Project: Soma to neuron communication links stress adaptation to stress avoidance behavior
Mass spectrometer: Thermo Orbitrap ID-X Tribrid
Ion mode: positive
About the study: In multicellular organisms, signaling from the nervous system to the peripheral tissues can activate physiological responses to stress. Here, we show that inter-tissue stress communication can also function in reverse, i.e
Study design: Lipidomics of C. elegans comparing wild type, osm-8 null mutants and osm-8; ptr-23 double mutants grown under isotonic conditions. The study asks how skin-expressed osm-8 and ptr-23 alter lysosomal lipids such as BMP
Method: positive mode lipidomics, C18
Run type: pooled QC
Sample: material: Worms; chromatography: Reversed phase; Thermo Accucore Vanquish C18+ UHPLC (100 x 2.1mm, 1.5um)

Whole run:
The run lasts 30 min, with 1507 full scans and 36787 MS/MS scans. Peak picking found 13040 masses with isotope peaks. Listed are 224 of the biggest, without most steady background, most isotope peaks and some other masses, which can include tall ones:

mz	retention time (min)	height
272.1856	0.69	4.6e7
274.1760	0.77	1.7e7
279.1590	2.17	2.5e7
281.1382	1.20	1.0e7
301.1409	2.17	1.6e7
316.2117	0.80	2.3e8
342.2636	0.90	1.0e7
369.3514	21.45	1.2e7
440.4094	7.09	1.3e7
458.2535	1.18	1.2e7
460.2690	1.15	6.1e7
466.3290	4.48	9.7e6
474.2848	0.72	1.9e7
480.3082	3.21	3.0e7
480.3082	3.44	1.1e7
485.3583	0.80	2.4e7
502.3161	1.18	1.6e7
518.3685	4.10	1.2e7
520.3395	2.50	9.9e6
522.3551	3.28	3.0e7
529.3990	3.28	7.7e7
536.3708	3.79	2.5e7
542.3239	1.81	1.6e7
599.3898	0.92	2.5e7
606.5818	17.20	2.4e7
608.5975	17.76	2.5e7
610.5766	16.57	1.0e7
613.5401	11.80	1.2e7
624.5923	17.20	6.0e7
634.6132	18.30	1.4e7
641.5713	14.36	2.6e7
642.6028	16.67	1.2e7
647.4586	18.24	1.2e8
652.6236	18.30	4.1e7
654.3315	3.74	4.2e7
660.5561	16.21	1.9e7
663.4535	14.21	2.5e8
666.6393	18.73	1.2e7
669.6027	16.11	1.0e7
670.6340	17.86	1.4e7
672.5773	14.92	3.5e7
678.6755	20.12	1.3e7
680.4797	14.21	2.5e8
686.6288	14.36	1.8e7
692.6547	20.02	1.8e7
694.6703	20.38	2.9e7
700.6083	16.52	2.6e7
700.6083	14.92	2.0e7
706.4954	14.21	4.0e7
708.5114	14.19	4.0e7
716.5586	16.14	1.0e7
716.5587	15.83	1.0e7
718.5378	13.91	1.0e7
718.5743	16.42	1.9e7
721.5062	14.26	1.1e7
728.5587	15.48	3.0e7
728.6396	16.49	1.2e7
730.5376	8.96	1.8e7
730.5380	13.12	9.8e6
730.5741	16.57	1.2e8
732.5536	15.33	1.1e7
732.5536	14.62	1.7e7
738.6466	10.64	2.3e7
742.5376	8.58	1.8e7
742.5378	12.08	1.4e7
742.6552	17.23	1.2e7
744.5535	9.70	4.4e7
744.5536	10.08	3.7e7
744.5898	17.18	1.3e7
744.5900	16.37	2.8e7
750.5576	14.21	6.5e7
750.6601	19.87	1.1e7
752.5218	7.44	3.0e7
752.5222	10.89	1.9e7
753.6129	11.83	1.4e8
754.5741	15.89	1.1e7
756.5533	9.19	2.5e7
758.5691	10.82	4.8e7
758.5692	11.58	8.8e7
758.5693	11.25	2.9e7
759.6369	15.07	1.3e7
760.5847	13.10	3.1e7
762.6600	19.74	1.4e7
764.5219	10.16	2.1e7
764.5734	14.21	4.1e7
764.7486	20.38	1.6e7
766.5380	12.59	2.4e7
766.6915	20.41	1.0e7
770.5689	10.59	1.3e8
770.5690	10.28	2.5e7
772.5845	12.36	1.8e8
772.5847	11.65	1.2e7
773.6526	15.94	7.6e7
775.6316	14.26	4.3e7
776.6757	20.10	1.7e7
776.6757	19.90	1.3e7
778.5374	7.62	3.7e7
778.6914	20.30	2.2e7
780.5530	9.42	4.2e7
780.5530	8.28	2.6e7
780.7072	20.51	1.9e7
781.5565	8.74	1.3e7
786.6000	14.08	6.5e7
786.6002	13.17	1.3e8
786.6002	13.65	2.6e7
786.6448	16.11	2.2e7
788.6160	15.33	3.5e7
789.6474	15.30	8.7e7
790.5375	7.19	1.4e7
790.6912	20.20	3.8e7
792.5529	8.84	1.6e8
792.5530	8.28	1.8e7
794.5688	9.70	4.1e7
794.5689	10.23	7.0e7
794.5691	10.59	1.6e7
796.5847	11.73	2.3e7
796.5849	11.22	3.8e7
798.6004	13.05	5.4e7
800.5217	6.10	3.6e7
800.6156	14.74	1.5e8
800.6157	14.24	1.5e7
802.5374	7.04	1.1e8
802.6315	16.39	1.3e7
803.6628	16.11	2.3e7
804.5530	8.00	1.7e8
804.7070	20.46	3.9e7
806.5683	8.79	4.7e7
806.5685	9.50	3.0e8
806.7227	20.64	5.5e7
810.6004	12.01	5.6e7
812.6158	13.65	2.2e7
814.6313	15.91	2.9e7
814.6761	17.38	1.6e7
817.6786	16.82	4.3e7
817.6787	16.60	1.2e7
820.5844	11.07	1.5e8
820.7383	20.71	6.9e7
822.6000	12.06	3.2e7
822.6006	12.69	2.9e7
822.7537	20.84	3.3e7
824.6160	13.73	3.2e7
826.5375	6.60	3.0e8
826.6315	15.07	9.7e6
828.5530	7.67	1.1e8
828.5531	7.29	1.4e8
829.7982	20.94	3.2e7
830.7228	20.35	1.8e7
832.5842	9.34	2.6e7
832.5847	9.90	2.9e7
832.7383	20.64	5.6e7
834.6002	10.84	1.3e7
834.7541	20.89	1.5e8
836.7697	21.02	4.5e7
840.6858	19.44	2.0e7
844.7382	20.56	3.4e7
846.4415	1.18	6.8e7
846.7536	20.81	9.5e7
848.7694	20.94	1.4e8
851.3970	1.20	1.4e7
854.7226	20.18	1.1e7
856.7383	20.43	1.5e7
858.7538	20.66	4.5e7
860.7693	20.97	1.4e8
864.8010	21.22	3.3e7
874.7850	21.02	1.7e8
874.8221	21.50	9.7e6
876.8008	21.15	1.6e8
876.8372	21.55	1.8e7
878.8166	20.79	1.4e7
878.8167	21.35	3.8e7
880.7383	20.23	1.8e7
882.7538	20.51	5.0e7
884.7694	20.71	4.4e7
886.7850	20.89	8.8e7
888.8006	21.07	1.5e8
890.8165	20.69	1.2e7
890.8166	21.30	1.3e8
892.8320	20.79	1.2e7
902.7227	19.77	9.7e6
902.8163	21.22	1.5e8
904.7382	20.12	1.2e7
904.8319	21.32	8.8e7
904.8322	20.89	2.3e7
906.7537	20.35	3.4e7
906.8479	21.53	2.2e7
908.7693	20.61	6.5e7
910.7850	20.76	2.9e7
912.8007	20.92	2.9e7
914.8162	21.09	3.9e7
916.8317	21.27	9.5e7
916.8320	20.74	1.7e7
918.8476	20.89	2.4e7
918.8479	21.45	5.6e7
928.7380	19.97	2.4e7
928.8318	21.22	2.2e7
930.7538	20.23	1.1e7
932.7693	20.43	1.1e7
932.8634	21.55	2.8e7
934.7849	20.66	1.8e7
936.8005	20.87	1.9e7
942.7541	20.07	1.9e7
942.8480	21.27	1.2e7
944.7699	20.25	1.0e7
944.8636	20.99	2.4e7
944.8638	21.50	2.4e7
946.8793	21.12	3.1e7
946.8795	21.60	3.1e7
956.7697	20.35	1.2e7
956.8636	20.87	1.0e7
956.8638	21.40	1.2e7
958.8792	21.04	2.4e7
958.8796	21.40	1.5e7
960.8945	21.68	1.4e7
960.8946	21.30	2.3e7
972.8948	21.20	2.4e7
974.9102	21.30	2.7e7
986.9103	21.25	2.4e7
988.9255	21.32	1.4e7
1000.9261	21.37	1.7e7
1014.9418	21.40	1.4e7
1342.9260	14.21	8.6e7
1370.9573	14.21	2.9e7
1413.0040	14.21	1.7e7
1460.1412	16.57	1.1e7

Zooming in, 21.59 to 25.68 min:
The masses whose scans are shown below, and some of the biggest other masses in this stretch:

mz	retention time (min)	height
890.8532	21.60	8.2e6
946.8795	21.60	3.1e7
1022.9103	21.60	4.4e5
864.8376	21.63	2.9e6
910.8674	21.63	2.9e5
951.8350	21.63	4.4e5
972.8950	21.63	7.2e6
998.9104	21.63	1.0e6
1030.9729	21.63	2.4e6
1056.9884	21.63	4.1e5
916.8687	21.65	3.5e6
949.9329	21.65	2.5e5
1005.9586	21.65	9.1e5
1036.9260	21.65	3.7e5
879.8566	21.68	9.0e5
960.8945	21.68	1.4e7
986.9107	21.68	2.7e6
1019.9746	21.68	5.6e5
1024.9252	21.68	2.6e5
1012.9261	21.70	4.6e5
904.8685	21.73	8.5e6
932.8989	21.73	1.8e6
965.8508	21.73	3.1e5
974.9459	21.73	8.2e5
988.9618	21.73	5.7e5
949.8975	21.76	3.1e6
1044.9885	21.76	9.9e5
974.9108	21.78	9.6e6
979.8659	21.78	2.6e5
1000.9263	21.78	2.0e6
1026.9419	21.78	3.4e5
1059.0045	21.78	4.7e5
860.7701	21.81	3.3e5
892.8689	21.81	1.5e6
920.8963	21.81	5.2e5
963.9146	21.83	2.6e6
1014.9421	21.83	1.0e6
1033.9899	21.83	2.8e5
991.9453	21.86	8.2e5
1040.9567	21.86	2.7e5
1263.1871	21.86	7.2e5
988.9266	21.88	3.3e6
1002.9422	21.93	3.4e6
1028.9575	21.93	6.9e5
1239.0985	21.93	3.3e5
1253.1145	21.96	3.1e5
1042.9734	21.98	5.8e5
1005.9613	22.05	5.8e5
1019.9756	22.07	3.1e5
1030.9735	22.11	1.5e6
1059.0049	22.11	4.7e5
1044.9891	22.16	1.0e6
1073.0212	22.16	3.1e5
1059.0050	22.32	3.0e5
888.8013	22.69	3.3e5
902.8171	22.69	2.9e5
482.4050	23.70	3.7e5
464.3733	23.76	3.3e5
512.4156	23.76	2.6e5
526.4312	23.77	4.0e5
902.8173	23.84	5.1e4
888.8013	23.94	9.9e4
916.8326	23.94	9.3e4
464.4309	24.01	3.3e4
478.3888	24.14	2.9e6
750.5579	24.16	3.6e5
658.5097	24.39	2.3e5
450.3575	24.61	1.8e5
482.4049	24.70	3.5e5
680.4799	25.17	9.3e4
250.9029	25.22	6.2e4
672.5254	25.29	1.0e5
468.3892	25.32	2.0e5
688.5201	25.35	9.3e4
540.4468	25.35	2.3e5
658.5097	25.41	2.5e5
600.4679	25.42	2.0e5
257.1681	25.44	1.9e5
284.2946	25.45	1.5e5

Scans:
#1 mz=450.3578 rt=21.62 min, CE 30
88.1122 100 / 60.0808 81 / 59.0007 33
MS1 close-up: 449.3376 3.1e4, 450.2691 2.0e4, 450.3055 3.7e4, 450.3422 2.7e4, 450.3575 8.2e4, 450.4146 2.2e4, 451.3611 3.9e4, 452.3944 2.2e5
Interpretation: Composition C27H48NO4+; not identified further. A better scan would help confirm this. The spectrum may be mixed.
Assigned peaks:
60.0808 C3H10N+
88.1122 C5H14N+

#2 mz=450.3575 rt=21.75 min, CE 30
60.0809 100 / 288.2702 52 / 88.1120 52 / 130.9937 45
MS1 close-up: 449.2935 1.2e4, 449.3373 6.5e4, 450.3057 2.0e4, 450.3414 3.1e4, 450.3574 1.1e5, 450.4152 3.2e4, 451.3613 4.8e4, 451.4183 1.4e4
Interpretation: Ion formula probably C27H48NO4+. A better scan would help confirm this.
Assigned peaks:
60.0809 C3H10N+
88.1120 C5H14N+

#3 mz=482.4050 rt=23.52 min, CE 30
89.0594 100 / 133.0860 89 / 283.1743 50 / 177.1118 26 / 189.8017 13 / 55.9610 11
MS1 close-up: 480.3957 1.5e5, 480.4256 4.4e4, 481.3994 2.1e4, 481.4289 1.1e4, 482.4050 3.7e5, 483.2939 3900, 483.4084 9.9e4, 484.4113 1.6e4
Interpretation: Likely formula C25H52O7 ([M+NH4]+, ion C25H56NO7+). Likely class: Organooxygen compounds.
Assigned peaks:
283.1743 C12H27O7+
Structure candidates for C25H52O7 [M+NH4]+, most likely first:
28% CCCCCCCCCCCCCOCCOCCOCCOCCOCCOCCO
6% CCCCCCCCCCCC(C)OCCOCCOCCOCCOCCOCCO (in silico)
66% none of these

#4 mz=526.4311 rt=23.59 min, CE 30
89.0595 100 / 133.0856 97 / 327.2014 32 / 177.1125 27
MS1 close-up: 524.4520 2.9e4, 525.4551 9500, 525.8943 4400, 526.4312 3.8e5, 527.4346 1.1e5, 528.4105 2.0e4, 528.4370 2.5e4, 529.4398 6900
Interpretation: Likely formula C27H56O8 ([M+NH4]+, ion C27H60NO8+). Likely class: Organooxygen compounds.
Assigned peaks:
327.2014 C14H31O8+
Structure candidates for C27H56O8 [M+NH4]+, most likely first:
19% CCCCCCCCCCCCCOCCOCCOCCOCCOCCOCCOCCO
10% CCCCCCCCCCCC(C)OCCOCCOCCOCCOCCOCCOCCO (in silico)
71% none of these

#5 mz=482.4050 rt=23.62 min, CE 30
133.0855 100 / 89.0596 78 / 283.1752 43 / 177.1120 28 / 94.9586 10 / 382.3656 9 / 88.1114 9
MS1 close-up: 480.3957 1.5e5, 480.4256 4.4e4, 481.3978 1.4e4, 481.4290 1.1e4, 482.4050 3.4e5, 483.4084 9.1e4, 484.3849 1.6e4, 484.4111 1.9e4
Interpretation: Likely formula C25H52O7 ([M+NH4]+, ion C25H56NO7+). Likely class: Organooxygen compounds.
Assigned peaks:
283.1752 C12H27O7+
Structure candidates for C25H52O7 [M+NH4]+, most likely first:
28% CCCCCCCCCCCCCOCCOCCOCCOCCOCCOCCO
6% CCCCCCCCCCCC(C)OCCOCCOCCOCCOCCOCCO (in silico)
66% none of these

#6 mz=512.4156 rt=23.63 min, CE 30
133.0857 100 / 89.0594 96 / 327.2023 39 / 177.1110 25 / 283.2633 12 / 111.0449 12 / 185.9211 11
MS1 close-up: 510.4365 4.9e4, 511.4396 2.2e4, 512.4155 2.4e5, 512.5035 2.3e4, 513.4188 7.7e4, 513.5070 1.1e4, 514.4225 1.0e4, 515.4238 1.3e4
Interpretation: Likely formula C26H54O8 ([M+NH4]+, ion C26H58NO8+). Likely class: Organooxygen compounds.
Assigned peaks:
89.0594 C4H9O2+
133.0857 C6H13O3+
177.1110 C8H17O4+

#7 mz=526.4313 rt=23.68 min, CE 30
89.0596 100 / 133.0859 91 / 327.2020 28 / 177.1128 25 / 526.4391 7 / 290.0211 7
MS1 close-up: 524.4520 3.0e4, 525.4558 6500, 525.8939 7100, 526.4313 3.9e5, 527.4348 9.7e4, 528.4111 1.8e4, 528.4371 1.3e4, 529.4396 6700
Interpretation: Likely formula C27H56O8 ([M+NH4]+, ion C27H60NO8+). Likely class: Organooxygen compounds.
Structure candidates for C27H56O8 [M+NH4]+, most likely first:
19% CCCCCCCCCCCCCOCCOCCOCCOCCOCCOCCOCCO
10% CCCCCCCCCCCC(C)OCCOCCOCCOCCOCCOCCOCCO (in silico)
71% none of these

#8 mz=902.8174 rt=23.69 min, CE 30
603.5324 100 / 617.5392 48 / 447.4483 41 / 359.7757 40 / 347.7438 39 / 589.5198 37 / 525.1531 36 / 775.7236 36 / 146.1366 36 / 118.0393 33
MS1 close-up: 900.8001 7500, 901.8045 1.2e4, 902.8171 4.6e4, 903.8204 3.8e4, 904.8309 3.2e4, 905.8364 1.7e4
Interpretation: Lipid: TG 54:3 (C57H104O6, [M+NH4]+). Only the total of carbons and double bonds is known.
Assigned peaks:
603.5324 C39H71O4+

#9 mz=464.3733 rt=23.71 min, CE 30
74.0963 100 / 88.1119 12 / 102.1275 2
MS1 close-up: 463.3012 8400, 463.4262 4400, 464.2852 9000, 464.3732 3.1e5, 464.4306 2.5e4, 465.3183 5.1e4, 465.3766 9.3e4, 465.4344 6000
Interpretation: Ion formula probably C28H50NO4+.
Assigned peaks:
74.0963 C4H12N+
88.1119 C5H14N+

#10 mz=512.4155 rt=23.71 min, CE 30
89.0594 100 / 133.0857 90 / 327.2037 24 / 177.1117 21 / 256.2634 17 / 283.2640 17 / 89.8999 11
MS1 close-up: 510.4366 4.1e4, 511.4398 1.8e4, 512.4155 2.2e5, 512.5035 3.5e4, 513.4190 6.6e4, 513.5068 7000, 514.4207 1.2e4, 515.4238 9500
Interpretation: Likely formula C26H54O8 ([M+NH4]+, ion C26H58NO8+). Likely class: Organooxygen compounds.
Assigned peaks:
89.0594 C4H9O2+
133.0857 C6H13O3+
177.1117 C8H17O4+
256.2634 C16H34NO+

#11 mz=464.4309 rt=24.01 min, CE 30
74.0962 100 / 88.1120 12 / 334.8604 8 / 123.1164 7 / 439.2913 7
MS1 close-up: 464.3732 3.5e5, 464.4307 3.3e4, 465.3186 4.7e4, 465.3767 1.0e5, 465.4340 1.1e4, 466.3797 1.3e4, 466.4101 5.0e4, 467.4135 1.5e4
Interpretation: Low-mass fragments fit 123.1164 C9H15+, 88.1120 C5H14N+, 74.0962 C4H12N+. The spectrum may be mixed.

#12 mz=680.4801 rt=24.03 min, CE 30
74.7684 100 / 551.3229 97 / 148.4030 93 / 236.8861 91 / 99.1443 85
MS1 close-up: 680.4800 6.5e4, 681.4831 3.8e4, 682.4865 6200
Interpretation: Ion formula probably C42H67NO4P+. A better scan would help confirm this. Much of the strong signal is not assigned to this ion.

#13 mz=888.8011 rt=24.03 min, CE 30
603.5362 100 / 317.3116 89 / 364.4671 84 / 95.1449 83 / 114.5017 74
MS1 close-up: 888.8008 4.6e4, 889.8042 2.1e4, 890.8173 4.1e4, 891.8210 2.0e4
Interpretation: Composition C56H106NO6+; not identified further. A better scan would help confirm this. Much of the strong signal is not assigned to this ion.

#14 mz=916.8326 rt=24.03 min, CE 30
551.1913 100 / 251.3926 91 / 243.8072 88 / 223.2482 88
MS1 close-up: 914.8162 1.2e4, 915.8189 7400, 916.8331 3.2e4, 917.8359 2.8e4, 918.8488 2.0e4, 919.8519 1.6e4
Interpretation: Ion formula probably C58H110NO6+. Much of the strong signal is not assigned to this ion.

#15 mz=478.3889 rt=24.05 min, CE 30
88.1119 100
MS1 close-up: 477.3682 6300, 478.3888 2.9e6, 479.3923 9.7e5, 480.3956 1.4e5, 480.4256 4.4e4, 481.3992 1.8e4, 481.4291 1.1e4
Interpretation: Ion formula probably C29H52NO4+. Likely class: Steroids and steroid derivatives. A better scan would help confirm this.
Assigned peaks:
88.1119 C5H14N+

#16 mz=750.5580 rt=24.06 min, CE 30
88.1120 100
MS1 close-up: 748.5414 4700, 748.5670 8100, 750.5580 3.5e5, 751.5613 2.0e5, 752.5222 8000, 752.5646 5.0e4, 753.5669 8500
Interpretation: Ion formula probably C36H80NO14+. This ion alone may not settle the call.
Assigned peaks:
88.1120 C5H14N+

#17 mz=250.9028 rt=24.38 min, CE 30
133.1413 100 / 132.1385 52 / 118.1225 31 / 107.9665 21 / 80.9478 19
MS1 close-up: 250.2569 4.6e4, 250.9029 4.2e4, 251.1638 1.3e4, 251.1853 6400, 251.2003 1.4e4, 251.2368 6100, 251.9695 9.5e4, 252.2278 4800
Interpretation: No confident match or formula. The spectrum may be mixed.

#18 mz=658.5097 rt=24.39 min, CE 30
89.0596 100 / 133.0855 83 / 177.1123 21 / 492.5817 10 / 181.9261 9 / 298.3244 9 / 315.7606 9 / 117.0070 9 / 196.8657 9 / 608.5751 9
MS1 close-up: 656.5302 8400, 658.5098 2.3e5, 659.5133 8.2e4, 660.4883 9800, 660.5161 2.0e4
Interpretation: Likely formula C33H68O11 ([M+NH4]+, ion C33H72NO11+).
Assigned peaks:
89.0596 C4H9O2+
133.0855 C6H13O3+
177.1123 C8H17O4+

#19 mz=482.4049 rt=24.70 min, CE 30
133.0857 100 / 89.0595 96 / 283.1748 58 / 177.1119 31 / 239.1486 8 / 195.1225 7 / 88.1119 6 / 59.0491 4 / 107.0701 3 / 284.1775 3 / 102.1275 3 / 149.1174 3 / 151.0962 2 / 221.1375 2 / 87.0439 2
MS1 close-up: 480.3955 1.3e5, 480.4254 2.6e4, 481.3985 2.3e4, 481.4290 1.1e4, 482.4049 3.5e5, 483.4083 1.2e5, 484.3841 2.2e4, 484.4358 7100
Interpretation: Likely formula C25H52O7 ([M+NH4]+, ion C25H56NO7+). Likely class: Organooxygen compounds.
Assigned peaks:
195.1225 C8H19O5+
239.1486 C10H23O6+
283.1748 C12H27O7+
Structure candidates for C25H52O7 [M+NH4]+, most likely first:
27% CCCCCCCCCCCCCOCCOCCOCCOCCOCCOCCO
8% CCCCCCCCCCCC(C)OCCOCCOCCOCCOCCOCCO (in silico)
65% none of these

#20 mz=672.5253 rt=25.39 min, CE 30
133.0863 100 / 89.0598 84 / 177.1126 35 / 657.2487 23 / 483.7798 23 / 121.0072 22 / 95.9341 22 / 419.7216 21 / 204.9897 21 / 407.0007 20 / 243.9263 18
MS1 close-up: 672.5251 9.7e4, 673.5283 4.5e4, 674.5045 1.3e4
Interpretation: Ion formula probably C34H74NO11+.
Assigned peaks:
89.0598 C4H9O2+
133.0863 C6H13O3+
177.1126 C8H17O4+
Structure candidates for C34H70O11 [M+NH4]+, most likely first:
16% CCCCCCCCCCCCCCOCCOCCOCCOCCOCCOCCOCCOCCOCCOCCO
4% CCCCCCCOCCOCCOCCOCCOCCOCCOCCOCCOCCOCCOCCCCCCC
4% CCCCCCCCOCCOCCOCCOCCOCCOCCOCCOCCOCCOCCOCCCCCC
76% none of these

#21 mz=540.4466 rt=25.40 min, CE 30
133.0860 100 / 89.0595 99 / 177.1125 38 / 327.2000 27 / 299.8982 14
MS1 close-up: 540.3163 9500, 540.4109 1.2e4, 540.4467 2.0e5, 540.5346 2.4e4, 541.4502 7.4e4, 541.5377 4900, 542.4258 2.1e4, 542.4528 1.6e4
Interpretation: Tentatively CCCCCCCCCCCCCCOCCOCCOCCOCCOCCOCCOCCO or a related isomer (C28H58O8, [M+NH4]+). Likely class: Organooxygen compounds.
Assigned peaks:
327.2000 C14H31O8+

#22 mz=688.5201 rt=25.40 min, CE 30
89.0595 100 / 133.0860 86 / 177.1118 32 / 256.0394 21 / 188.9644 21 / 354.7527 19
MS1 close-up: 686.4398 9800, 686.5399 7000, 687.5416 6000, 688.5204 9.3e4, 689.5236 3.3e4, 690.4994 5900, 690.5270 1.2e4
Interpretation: Likely formula C34H70O12 ([M+NH4]+, ion C34H74NO12+). Likely class: Organooxygen compounds.
Assigned peaks:
89.0595 C4H9O2+
133.0860 C6H13O3+
177.1118 C8H17O4+
Structure candidates for C34H70O12 [M+NH4]+, most likely first:
36% CCCCCCCCCCCCOCCOCCOCCOCCOCCOCCOCCOCCOCCOCCOCCO
4% CCCCCCCCCCC(C)OCCOCCOCCOCCOCCOCCOCCOCCOCCOCCOCCO (in silico)
60% none of these

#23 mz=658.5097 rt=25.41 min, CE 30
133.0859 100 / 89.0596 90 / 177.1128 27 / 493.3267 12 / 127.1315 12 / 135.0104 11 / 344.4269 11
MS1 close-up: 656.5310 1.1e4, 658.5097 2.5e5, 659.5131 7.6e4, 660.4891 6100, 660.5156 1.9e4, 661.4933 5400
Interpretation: Likely formula C33H68O11 ([M+NH4]+, ion C33H72NO11+). Likely class: Organooxygen compounds.
Assigned peaks:
89.0596 C4H9O2+
133.0859 C6H13O3+
177.1128 C8H17O4+
Structure candidates for C33H68O11 [M+NH4]+, most likely first:
23% C13-Alcohol-10-ethoxylate, CCCCCCCCCCCCCOCCOCCOCCOCCOCCOCCOCCOCCOCCOCCO
20% CCCCCCCCCCCC(C)OCCOCCOCCOCCOCCOCCOCCOCCOCCOCCO
5% CC(C)CCCCCCCCCCOCCOCCOCCOCCOCCOCCOCCOCCOCCOCCO
52% none of these

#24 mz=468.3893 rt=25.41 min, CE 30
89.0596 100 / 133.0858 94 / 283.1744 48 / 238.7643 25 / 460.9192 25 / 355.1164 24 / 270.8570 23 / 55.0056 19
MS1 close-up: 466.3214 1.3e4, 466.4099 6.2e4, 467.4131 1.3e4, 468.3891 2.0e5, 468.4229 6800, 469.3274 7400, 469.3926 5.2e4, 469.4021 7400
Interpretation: Likely formula C24H50O7 ([M+NH4]+, ion C24H54NO7+). Likely class: Organooxygen compounds.
Assigned peaks:
283.1744 C12H27O7+
Structure candidates for C24H50O7 [M+NH4]+, most likely first:
14% Hexaethylene glycol monododecyl ether, CCCCCCCCCCCCOCCOCCOCCOCCOCCOCCO
10% CCCCCCCCCCC(C)OCCOCCOCCOCCOCCOCCO (in silico)
5% CC(C)CC(C)CC(CC(C)C)OCCOCCOCCOCCOCCOCCO
71% none of these

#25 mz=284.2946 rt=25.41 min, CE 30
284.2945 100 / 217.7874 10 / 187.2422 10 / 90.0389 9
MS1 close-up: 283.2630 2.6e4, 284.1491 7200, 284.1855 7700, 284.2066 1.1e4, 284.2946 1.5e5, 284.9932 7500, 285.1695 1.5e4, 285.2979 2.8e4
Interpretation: Ion formula probably C18H38NO+.

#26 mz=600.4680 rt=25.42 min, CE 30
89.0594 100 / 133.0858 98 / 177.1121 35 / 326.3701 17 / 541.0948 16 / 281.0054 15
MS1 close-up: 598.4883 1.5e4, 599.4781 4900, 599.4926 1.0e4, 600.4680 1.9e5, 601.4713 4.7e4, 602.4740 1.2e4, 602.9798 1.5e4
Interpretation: Likely Polidocanol, CCCCCCCCCCCCOCCOCCOCCOCCOCCOCCOCCOCCOCCO or a close isomer (C30H62O10, [M+NH4]+). Likely class: Organooxygen compounds.
Assigned peaks:
89.0594 C4H9O2+
133.0858 C6H13O3+
177.1121 C8H17O4+

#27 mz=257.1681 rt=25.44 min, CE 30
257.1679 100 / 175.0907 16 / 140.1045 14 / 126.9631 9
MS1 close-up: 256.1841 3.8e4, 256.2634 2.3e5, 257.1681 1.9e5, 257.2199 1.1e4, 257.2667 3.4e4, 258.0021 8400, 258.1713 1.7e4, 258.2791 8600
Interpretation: Ion formula probably C13H25N2OS+. A better scan would help confirm this.

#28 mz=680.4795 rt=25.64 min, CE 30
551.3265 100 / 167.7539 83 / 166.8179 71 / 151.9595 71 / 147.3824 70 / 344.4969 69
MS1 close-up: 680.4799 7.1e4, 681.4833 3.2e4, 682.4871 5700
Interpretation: Ion formula probably C42H67NO4P+. A better scan would help confirm this. Much of the strong signal is not assigned to this ion.

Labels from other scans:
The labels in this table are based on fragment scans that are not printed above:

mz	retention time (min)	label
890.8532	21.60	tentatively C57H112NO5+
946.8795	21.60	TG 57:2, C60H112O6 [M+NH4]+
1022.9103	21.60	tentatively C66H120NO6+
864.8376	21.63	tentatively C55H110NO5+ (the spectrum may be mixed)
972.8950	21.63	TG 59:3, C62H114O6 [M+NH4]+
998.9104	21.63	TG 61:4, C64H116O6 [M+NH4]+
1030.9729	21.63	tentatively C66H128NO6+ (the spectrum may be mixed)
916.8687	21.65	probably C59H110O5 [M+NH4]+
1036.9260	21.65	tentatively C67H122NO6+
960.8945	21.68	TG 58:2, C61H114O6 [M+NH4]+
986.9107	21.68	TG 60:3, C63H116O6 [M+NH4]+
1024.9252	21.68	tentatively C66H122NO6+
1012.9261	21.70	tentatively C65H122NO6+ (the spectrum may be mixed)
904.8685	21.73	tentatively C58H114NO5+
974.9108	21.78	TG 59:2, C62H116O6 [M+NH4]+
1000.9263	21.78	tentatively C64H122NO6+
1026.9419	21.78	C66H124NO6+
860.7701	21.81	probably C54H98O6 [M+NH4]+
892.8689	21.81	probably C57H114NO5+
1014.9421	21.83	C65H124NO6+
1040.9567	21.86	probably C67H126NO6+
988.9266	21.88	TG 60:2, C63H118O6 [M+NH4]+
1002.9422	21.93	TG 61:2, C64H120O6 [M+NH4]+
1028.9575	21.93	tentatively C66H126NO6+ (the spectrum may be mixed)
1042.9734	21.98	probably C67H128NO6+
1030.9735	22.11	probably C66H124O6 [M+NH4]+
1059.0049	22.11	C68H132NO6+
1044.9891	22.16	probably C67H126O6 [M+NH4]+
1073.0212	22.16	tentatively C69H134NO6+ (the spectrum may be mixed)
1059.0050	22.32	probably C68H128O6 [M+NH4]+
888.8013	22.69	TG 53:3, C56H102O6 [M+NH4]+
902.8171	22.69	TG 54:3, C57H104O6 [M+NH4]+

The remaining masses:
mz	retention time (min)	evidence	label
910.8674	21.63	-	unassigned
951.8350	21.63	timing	probably [M+Na]+ of the molecule that gives 946.8795 (TG 57:2)
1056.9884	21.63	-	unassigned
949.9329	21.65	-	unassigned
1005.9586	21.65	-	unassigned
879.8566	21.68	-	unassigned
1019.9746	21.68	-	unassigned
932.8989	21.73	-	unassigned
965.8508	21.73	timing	probably [M+Na]+ of the molecule that gives 960.8945 (TG 58:2)
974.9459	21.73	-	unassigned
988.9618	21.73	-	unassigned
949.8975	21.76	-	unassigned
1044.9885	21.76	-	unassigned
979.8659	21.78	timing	probably [M+Na]+ of the molecule that gives 974.9108 (TG 59:2)
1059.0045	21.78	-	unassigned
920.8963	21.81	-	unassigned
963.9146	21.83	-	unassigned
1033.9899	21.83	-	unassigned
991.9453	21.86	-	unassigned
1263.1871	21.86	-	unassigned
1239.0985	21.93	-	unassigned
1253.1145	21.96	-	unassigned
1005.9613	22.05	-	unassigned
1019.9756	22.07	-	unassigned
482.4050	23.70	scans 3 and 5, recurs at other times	probably C25H52O7 [M+NH4]+ (perhaps background, or a peak's tail)
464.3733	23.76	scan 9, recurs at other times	tentatively C28H50NO4+ (perhaps background, or a peak's tail)
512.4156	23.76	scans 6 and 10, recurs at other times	probably C26H54O8 [M+NH4]+ (perhaps background, or a peak's tail)
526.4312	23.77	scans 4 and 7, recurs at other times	probably C27H56O8 [M+NH4]+ (perhaps background, or a peak's tail)
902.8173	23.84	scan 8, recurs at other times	TG 54:3, C57H104O6 [M+NH4]+ (perhaps background, or a peak's tail)
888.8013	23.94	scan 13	probably C56H106NO6+ (the spectrum may be mixed)
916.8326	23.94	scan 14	tentatively C58H110NO6+ (the spectrum may be mixed)
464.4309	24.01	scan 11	unassigned
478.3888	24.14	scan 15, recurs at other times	tentatively C29H52NO4+ (perhaps background, or a peak's tail)
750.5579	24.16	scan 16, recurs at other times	tentatively C36H80NO14+ (perhaps background, or a peak's tail)
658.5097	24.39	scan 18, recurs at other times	probably C33H68O11 [M+NH4]+ (perhaps background, or a peak's tail)
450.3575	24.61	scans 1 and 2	probably C27H48NO4+ (the spectrum may be mixed)
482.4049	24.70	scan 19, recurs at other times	probably C25H52O7 [M+NH4]+ (perhaps background, or a peak's tail)
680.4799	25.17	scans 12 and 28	tentatively C42H67NO4P+ (the spectrum may be mixed)
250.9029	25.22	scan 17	unassigned
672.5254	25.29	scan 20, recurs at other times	tentatively C34H74NO11+ (perhaps background, or a peak's tail)
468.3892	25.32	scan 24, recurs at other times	probably C24H50O7 [M+NH4]+ (perhaps background, or a peak's tail)
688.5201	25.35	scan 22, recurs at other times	probably C34H70O12 [M+NH4]+ (perhaps background, or a peak's tail)
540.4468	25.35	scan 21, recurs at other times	tentatively CCCCCCCCCCCCCCOCCOCCOCCOCCOCCOCCOCCO or an isomer, C28H58O8 [M+NH4]+, usually a lab contaminant (perhaps background, or a peak's tail)
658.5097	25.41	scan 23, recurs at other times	probably C33H68O11 [M+NH4]+ (perhaps background, or a peak's tail)
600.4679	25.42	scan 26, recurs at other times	likely Polidocanol or an isomer, C30H62O10 [M+NH4]+, usually a lab contaminant (perhaps background, or a peak's tail)
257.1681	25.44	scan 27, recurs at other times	tentatively C13H25N2OS+ (perhaps background, or a peak's tail)
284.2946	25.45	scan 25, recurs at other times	tentatively C18H38NO+ (perhaps background, or a peak's tail)

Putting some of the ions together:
- At 21.60 min, 2 masses probably come from one molecule, TG 57:2 (C60H112O6): 946.8795 [M+NH4]+ and 951.8350 [M+Na]+.
- At 21.68 min, 2 masses probably come from one molecule, TG 58:2 (C61H114O6): 960.8945 [M+NH4]+ and 965.8508 [M+Na]+.
- At 21.78 min, 2 masses probably come from one molecule, TG 59:2 (C62H116O6): 974.9108 [M+NH4]+ and 979.8659 [M+Na]+.